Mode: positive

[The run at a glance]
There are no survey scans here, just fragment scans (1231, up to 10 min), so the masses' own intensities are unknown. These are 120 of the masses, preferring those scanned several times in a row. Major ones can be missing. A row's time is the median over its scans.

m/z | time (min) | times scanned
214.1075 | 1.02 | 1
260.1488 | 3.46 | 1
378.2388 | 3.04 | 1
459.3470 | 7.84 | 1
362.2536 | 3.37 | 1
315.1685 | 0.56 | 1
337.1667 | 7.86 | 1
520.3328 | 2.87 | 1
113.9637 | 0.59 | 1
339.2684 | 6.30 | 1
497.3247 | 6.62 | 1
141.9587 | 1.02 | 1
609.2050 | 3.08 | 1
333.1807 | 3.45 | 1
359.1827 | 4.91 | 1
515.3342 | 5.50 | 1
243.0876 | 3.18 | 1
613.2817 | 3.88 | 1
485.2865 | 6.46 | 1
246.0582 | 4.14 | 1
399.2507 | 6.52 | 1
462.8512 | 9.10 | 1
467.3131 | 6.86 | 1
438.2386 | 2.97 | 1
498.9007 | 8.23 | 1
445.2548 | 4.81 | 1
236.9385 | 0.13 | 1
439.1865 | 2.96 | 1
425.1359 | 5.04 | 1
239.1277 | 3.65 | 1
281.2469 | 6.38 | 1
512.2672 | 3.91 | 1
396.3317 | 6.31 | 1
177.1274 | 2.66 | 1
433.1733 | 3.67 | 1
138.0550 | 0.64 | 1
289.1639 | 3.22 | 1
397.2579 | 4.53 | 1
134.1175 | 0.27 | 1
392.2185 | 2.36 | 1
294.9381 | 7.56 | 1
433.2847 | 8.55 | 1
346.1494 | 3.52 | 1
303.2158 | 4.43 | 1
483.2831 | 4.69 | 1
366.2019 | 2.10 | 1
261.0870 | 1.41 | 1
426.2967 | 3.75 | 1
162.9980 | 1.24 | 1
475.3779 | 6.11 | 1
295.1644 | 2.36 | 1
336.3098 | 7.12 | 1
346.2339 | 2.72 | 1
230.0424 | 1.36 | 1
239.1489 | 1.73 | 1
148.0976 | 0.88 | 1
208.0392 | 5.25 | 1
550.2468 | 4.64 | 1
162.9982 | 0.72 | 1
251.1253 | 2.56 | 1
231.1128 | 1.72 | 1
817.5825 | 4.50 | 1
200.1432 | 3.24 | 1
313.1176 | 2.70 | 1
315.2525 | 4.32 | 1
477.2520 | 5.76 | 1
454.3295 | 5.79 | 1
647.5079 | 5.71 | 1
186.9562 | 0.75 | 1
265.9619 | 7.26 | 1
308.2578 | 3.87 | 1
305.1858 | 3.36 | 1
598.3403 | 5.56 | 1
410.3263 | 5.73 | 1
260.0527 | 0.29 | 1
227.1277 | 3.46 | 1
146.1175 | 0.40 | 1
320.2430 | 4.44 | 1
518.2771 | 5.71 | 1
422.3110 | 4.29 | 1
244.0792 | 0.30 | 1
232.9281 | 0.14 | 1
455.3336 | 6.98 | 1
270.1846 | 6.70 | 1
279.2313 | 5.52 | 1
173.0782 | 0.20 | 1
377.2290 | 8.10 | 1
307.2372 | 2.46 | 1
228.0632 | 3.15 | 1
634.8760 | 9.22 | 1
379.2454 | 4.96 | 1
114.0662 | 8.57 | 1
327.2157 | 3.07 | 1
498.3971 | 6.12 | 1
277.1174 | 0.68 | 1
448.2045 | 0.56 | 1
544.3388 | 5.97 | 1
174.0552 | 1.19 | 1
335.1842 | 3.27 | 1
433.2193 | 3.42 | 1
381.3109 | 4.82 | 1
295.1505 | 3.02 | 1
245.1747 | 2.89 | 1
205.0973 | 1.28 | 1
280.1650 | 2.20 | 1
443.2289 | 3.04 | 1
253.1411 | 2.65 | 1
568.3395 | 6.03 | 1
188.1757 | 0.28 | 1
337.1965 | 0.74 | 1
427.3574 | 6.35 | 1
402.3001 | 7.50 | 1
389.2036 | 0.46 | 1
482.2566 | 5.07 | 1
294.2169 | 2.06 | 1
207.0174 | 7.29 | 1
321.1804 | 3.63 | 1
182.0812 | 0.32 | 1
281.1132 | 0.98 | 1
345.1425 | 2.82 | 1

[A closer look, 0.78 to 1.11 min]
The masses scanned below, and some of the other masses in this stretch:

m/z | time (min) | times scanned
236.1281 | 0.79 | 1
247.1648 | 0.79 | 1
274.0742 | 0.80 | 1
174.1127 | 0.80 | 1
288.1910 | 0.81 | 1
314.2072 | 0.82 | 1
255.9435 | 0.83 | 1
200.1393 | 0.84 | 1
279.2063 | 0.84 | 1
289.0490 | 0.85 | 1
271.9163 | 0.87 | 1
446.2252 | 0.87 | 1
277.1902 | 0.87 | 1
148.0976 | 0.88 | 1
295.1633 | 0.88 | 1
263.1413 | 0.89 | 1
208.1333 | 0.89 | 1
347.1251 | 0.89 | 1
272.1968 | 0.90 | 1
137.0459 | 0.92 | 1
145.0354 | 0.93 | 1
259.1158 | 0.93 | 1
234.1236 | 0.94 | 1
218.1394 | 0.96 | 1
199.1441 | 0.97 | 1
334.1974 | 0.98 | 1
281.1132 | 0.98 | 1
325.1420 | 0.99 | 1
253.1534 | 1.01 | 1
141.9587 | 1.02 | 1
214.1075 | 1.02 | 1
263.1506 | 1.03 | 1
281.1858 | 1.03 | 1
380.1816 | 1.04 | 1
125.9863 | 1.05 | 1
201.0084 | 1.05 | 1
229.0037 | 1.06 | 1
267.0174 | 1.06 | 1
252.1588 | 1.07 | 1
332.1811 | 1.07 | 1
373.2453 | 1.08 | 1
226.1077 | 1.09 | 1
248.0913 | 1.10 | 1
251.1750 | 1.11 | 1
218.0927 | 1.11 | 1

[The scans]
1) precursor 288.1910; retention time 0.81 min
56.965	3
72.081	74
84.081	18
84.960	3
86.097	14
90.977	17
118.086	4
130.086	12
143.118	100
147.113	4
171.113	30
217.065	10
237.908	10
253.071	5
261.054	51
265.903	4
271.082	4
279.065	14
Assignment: Tentatively Ala-Val-Val, CC(N)C(=O)NC(C(=O)NC(C(=O)O)C(C)C)C(C)C or a related isomer (C13H25N3O4, [M+H]+).
Annotated peaks:
72.081 C4H10N+
84.081 C5H10N+
86.097 C5H12N+
130.086 C6H12NO2+
143.118 C7H15N2O+
171.113 C8H15N2O2+

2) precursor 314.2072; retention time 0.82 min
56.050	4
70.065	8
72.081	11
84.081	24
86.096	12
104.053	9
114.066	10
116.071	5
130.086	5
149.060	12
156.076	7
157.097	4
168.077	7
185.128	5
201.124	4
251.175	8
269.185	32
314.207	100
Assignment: C15H28N3O4+; most likely C15H27N3O4 as [M+H]+. No structure assigned. This scan alone may not settle the call.
Annotated peaks:
56.050 C3H6N+
70.065 C4H8N+
72.081 C4H10N+
84.081 C5H10N+
86.096 C5H12N+
114.066 C4H8N3O+
116.071 C5H10NO2+
130.086 C6H12NO2+
149.060 C9H9O2+
156.076 C6H10N3O2+
157.097 C7H13N2O2+
168.077 C7H10N3O2+
185.128 C9H17N2O2+
201.124 C9H17N2O3+
251.175 C14H23N2O2+ loss of CH5NO2
269.185 C14H25N2O3+ loss of CH3NO
314.207 C15H28N3O4+ precursor

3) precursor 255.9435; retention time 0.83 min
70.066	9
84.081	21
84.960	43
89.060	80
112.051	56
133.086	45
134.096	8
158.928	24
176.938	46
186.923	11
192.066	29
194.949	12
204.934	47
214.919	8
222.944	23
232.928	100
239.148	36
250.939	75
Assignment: Reads as inorganic or metal-containing ion.

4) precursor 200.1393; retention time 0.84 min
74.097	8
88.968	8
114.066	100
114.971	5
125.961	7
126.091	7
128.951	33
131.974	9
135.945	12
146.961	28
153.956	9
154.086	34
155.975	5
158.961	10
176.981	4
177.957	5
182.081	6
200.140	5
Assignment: Best ion formula, uncertain: C9H18N3O2+. May be an in-source fragment.
Annotated peaks:
74.097 C4H12N+
114.066 C4H8N3O+ loss of C5H10O
126.091 C7H12NO+ loss of C2H6N2O
154.086 C8H12NO2+ loss of CH6N2
200.140 C9H18N3O2+ precursor

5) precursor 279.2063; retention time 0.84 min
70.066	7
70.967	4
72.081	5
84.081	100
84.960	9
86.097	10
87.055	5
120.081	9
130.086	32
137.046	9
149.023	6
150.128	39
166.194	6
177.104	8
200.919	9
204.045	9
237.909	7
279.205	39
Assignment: Composition C16H27N2O2+; not identified further.
Annotated peaks:
70.066 C4H8N+
72.081 C4H10N+
84.081 C5H10N+
86.097 C5H12N+
87.055 C3H7N2O+
120.081 C8H10N+
130.086 C6H12NO2+
150.128 C10H16N+
279.205 C16H27N2O2+ precursor

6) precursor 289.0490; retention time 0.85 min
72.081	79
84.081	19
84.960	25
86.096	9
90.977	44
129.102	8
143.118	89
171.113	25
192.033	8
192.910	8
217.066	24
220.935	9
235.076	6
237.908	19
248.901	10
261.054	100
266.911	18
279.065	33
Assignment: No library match. No formula scored well. Mass differences fit CO to 261.054. Low-mass fragments fit 86.096 C5H12N+, 84.081 C5H10N+, 72.081 C4H10N+. Often a marker: 84.081 (lysine or pipecolate immonium); isomers are possible.

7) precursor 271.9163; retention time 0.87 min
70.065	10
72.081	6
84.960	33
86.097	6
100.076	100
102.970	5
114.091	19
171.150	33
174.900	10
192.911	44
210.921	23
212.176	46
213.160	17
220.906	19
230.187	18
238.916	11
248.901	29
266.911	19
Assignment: Reads as inorganic or metal-containing ion. This scan alone may not settle the call.

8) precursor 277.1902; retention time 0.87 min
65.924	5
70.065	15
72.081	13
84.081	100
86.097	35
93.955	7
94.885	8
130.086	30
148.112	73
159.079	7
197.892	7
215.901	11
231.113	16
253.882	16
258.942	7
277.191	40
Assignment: Composition C16H25N2O2+; not identified further.
Annotated peaks:
70.065 C4H8N+
72.081 C4H10N+
84.081 C5H10N+
86.097 C5H12N+
130.086 C6H12NO2+
148.112 C10H14N+
277.191 C16H25N2O2+ precursor

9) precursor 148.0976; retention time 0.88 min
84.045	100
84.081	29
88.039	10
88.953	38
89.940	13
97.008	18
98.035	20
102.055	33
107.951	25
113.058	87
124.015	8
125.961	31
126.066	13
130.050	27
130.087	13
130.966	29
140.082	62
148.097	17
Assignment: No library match. No formula scored well. Mass differences fit H2O to 130.087, C2H6O to 102.055, CH2O2 + H2O to 84.081. Low-mass fragments fit 130.087 C6H12NO2+, 102.055 C4H8NO2+, 88.039 C3H6NO2+, 84.081 C5H10N+. Often a marker: 84.081 (lysine or pipecolate immonium); isomers are possible.

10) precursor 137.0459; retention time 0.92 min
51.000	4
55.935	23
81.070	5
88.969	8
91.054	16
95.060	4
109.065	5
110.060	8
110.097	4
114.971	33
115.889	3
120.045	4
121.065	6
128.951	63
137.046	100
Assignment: Best ion formula, uncertain: C5H5N4O+. This scan alone may not settle the call.

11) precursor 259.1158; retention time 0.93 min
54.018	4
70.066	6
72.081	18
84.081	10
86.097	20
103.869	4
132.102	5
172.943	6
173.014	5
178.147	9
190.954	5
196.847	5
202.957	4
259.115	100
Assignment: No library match. No formula scored well. Low-mass fragments fit 86.097 C5H12N+, 84.081 C5H10N+, 72.081 C4H10N+, 70.066 C4H8N+. Often a marker: 86.097 (leucine or isoleucine immonium), 84.081 (lysine or pipecolate immonium), 70.066 (proline immonium); isomers are possible.

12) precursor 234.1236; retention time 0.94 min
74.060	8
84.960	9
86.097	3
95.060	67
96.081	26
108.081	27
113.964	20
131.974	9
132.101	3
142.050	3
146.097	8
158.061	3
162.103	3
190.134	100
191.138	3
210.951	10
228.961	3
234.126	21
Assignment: Best ion formula, uncertain: C12H16N3O2+.
Annotated peaks:
74.060 C3H8NO+
95.060 C5H7N2+
96.081 C6H10N+
108.081 C7H10N+
146.097 C10H12N+ loss of C2H4N2O2
190.134 C11H16N3+ loss of CO2
234.126 C12H16N3O2+ precursor
Ranked candidates for C12H15N3O2 [M+H]+:
Cc1ccc(C)n1C(Cc1cnc[nH]1)C(=O)O: 0.41
Cc1cc(C(=O)O)c(C)n1CCc1cnc[nH]1: 0.09
not listed: 0.50

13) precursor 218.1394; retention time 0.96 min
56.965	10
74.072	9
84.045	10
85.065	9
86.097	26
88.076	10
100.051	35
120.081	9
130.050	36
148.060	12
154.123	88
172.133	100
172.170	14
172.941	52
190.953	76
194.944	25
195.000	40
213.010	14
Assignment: Best ion formula, uncertain: C10H20NO4+.
Annotated peaks:
84.045 C4H6NO+
85.065 C5H9O+
86.097 C5H12N+
88.076 C4H10NO+
120.081 C8H10N+
130.050 C5H8NO3+ loss of C5H12O
148.060 C5H10NO4+ loss of C5H10
154.123 C9H16NO+ loss of CH2O2 + H2O
172.133 C9H18NO2+ loss of CH2O2

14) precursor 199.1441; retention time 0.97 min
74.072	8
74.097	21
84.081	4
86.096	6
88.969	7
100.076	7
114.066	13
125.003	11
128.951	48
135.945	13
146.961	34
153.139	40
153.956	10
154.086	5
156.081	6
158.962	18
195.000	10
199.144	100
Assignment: Best ion formula, uncertain: C10H19N2O2+. Another ion of the same compound would help confirm this.

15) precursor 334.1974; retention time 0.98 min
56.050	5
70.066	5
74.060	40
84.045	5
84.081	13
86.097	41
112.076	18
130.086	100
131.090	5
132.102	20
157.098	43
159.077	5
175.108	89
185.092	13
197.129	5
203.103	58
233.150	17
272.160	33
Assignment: Tentatively Thr-Thr-Leu, CC(C)CC(NC(=O)C(NC(=O)C(N)C(C)O)C(C)O)C(=O)O or a related isomer (C14H27N3O6, [M+H]+). Likely class: Polypeptides.
Annotated peaks:
56.050 C3H6N+
70.066 C4H8N+
74.060 C3H8NO+
84.045 C4H6NO+
84.081 C5H10N+
86.097 C5H12N+
112.076 C6H10NO+
130.086 C6H12NO2+
132.102 C6H14NO2+
157.098 C7H13N2O2+
159.077 C6H11N2O3+
175.108 C7H15N2O3+
185.092 C8H13N2O3+
197.129 C10H17N2O2+
203.103 C8H15N2O4+
233.150 C10H21N2O4+
272.160 C12H22N3O4+ loss of C2H6O2
Ranked candidates for C14H27N3O6 [M+H]+:
Thr-Thr-Leu, CC(C)CC(NC(=O)C(NC(=O)C(N)C(C)O)C(C)O)C(=O)O: 0.15
Thr-Thr-Ile, CCC(C)C(NC(=O)C(NC(=O)C(N)C(C)O)C(C)O)C(=O)O: 0.11
not listed: 0.74

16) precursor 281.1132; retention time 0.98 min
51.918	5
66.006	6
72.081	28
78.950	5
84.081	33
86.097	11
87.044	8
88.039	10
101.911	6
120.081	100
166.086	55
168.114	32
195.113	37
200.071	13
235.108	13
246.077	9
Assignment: Likely Asp-Phe, NC(CC(=O)O)C(=O)NC(Cc1ccccc1)C(=O)O or a close isomer (C13H16N2O5, [M+H]+).
Annotated peaks:
72.081 C4H10N+
84.081 C5H10N+
86.097 C5H12N+
87.044 C4H7O2+
88.039 C3H6NO2+
120.081 C8H10N+
166.086 C9H12NO2+
195.113 C10H15N2O2+ loss of C3H2O3
200.071 C12H10NO2+
235.108 C12H15N2O3+ loss of CH2O2
246.077 C13H12NO4+ loss of H2O + NH3

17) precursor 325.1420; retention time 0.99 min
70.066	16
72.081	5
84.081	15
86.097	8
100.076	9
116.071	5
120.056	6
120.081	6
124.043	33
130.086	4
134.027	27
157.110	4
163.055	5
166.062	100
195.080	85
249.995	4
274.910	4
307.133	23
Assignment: Best ion formula, uncertain: C12H25N2O6S+.
Annotated peaks:
70.066 C4H8N+
72.081 C4H10N+
84.081 C5H10N+
86.097 C5H12N+
100.076 C5H10NO+
116.071 C5H10NO2+
120.081 C8H10N+
124.043 C3H10NO2S+
130.086 C6H12NO2+
134.027 C4H8NO2S+
163.055 C5H11N2O2S+
166.062 C9H10O3+•
195.080 C6H15N2O3S+
307.133 C12H23N2O5S+ loss of H2O

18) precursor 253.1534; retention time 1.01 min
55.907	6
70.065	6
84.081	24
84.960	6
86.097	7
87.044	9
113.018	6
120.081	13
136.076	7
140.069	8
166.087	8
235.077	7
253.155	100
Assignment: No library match. No formula scored well. Low-mass fragments fit 166.087 C9H12NO2+, 136.076 C8H10NO+, 120.081 C8H10N+, 87.044 C4H7O2+, 86.097 C5H12N+, 84.081 C5H10N+, 70.065 C4H8N+. Often a marker: 136.076 (tyrosine immonium), 120.081 (phenylalanine immonium), 86.097 (leucine or isoleucine immonium); isomers are possible.

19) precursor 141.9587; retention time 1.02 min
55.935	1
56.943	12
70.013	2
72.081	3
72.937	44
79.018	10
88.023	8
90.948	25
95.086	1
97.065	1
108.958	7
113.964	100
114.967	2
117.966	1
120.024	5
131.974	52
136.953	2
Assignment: Reads as inorganic or metal-containing ion.

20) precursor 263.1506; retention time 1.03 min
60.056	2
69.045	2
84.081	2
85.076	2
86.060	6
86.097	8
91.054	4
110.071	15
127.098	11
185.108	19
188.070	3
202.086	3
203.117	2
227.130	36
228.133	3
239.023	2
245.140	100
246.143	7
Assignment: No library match. Formula candidates: C13H19N4O2+ 0.83. If right, neutral C13H18N4O2, [M+H]+. Under C13H19N4O2+: fragments: 245.140 C13H17N4O+, 227.130 C13H15N4+, 185.108 C12H13N2+, 127.098 C5H11N4+, 110.071 C5H8N3+, 86.097 C5H12N+, 86.060 C4H8NO+. Mass differences fit H2O to 245.140, 2 H2O to 227.130.

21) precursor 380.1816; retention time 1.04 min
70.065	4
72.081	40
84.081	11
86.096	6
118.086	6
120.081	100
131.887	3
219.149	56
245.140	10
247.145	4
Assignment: Tentatively Val-Phe-Asp, CC(C)C(N)C(=O)NC(Cc1ccccc1)C(=O)NC(CC(=O)O)C(=O)O or a related isomer (C18H25N3O6, [M+H]+).
Annotated peaks:
72.081 C4H10N+
84.081 C5H10N+
86.096 C5H12N+
118.086 C5H12NO2+
120.081 C8H10N+
219.149 C13H19N2O+
247.145 C14H19N2O2+

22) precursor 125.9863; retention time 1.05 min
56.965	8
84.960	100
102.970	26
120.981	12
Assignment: Probably not a sample metabolite as such: calcium adduct ion, CaC3H4NO2+.

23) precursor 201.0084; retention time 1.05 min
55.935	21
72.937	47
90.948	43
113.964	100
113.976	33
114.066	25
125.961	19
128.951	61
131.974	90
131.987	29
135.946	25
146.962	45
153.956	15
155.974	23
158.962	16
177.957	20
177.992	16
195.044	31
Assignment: Reads as inorganic or metal-containing ion.

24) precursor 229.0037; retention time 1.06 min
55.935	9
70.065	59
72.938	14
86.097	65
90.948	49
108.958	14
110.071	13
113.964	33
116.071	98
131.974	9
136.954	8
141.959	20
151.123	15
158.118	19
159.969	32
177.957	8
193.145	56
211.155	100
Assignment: Reads as inorganic or metal-containing ion. This scan alone may not settle the call.

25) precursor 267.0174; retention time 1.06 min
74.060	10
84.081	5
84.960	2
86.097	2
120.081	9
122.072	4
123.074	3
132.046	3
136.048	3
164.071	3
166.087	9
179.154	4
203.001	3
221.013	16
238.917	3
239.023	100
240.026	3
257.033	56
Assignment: Reads as metal adduct ion. This scan alone may not settle the call.

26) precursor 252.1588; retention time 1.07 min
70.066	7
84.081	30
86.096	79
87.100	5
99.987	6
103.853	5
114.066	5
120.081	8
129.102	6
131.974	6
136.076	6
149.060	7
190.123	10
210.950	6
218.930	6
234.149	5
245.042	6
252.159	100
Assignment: Best ion formula, uncertain: C14H22NO3+.
Annotated peaks:
70.066 C4H8N+
84.081 C5H10N+
86.096 C5H12N+
120.081 C8H10N+
136.076 C8H10NO+
149.060 C9H9O2+
190.123 C12H16NO+ loss of C2H6O2
234.149 C14H20NO2+ loss of H2O
252.159 C14H22NO3+ precursor

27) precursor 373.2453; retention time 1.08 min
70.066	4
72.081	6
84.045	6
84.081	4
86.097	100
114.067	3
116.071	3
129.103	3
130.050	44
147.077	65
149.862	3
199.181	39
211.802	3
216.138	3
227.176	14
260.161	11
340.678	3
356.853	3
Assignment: Tentatively Ile-Ile-Gln, CCC(C)C(N)C(=O)NC(C(=O)NC(CCC(N)=O)C(=O)O)C(C)CC or a related isomer (C17H32N4O5, [M+H]+).
Annotated peaks:
70.066 C4H8N+
72.081 C4H10N+
84.045 C4H6NO+
84.081 C5H10N+
86.097 C5H12N+
130.050 C5H8NO3+
147.077 C5H11N2O3+
199.181 C11H23N2O+
227.176 C12H23N2O2+
260.161 C11H22N3O4+
Ranked candidates for C17H32N4O5 [M+H]+:
Ile-Ile-Gln, CCC(C)C(N)C(=O)NC(C(=O)NC(CCC(N)=O)C(=O)O)C(C)CC: 0.12
Ile-Leu-Gln, CCC(C)C(N)C(=O)NC(CC(C)C)C(=O)NC(CCC(N)=O)C(=O)O: 0.04
Leu-Leu-Gln, CC(C)CC(N)C(=O)NC(CC(C)C)C(=O)NC(CCC(N)=O)C(=O)O: 0.03
not listed: 0.81

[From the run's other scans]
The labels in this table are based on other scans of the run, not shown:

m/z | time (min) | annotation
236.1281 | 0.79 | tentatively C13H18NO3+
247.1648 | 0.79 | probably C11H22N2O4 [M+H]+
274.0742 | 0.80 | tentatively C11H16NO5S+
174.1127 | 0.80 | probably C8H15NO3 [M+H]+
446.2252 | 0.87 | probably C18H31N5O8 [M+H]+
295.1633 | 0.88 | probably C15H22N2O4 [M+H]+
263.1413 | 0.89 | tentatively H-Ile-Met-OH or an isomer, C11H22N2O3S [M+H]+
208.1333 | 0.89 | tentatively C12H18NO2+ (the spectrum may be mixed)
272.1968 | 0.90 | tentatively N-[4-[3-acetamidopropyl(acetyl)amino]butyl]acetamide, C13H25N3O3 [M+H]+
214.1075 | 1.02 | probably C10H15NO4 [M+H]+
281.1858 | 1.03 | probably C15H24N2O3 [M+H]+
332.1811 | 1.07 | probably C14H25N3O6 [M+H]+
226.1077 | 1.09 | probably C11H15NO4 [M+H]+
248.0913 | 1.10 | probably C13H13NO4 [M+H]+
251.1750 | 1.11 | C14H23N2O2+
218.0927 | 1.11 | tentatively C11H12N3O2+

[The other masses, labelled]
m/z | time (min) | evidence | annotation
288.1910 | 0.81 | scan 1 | tentatively Ala-Val-Val or an isomer, C13H25N3O4 [M+H]+
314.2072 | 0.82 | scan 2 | probably C15H27N3O4 [M+H]+
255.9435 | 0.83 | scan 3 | probably an inorganic or metal-containing ion
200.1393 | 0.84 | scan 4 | tentatively C9H18N3O2+
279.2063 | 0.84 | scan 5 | C16H27N2O2+
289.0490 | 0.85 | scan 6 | no label
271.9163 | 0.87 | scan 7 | probably an inorganic or metal-containing ion
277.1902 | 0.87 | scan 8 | C16H25N2O2+
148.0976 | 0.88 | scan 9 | no label
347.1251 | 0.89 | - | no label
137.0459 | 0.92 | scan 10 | tentatively C5H5N4O+
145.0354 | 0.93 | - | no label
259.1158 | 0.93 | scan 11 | no label
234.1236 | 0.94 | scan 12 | tentatively C12H16N3O2+
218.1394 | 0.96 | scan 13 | tentatively C10H20NO4+
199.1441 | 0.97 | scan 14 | tentatively C10H19N2O2+
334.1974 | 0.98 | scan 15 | tentatively Thr-Thr-Leu or an isomer, C14H27N3O6 [M+H]+
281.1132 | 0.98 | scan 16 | likely Asp-Phe or an isomer, C13H16N2O5 [M+H]+
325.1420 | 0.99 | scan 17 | tentatively C12H25N2O6S+
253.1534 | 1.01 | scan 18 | no label
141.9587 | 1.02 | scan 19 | probably an inorganic or metal-containing ion
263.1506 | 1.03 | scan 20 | no label
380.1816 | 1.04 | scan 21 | tentatively Val-Phe-Asp or an isomer, C18H25N3O6 [M+H]+
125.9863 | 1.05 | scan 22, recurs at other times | probably a calcium adduct ion (perhaps background, or a peak's tail)
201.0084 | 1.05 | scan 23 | probably an inorganic or metal-containing ion
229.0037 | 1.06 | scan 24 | probably an inorganic or metal-containing ion
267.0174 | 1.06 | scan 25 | probably a metal adduct ion
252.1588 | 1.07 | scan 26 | tentatively C14H22NO3+
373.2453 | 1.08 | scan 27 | tentatively Ile-Ile-Gln or an isomer, C17H32N4O5 [M+H]+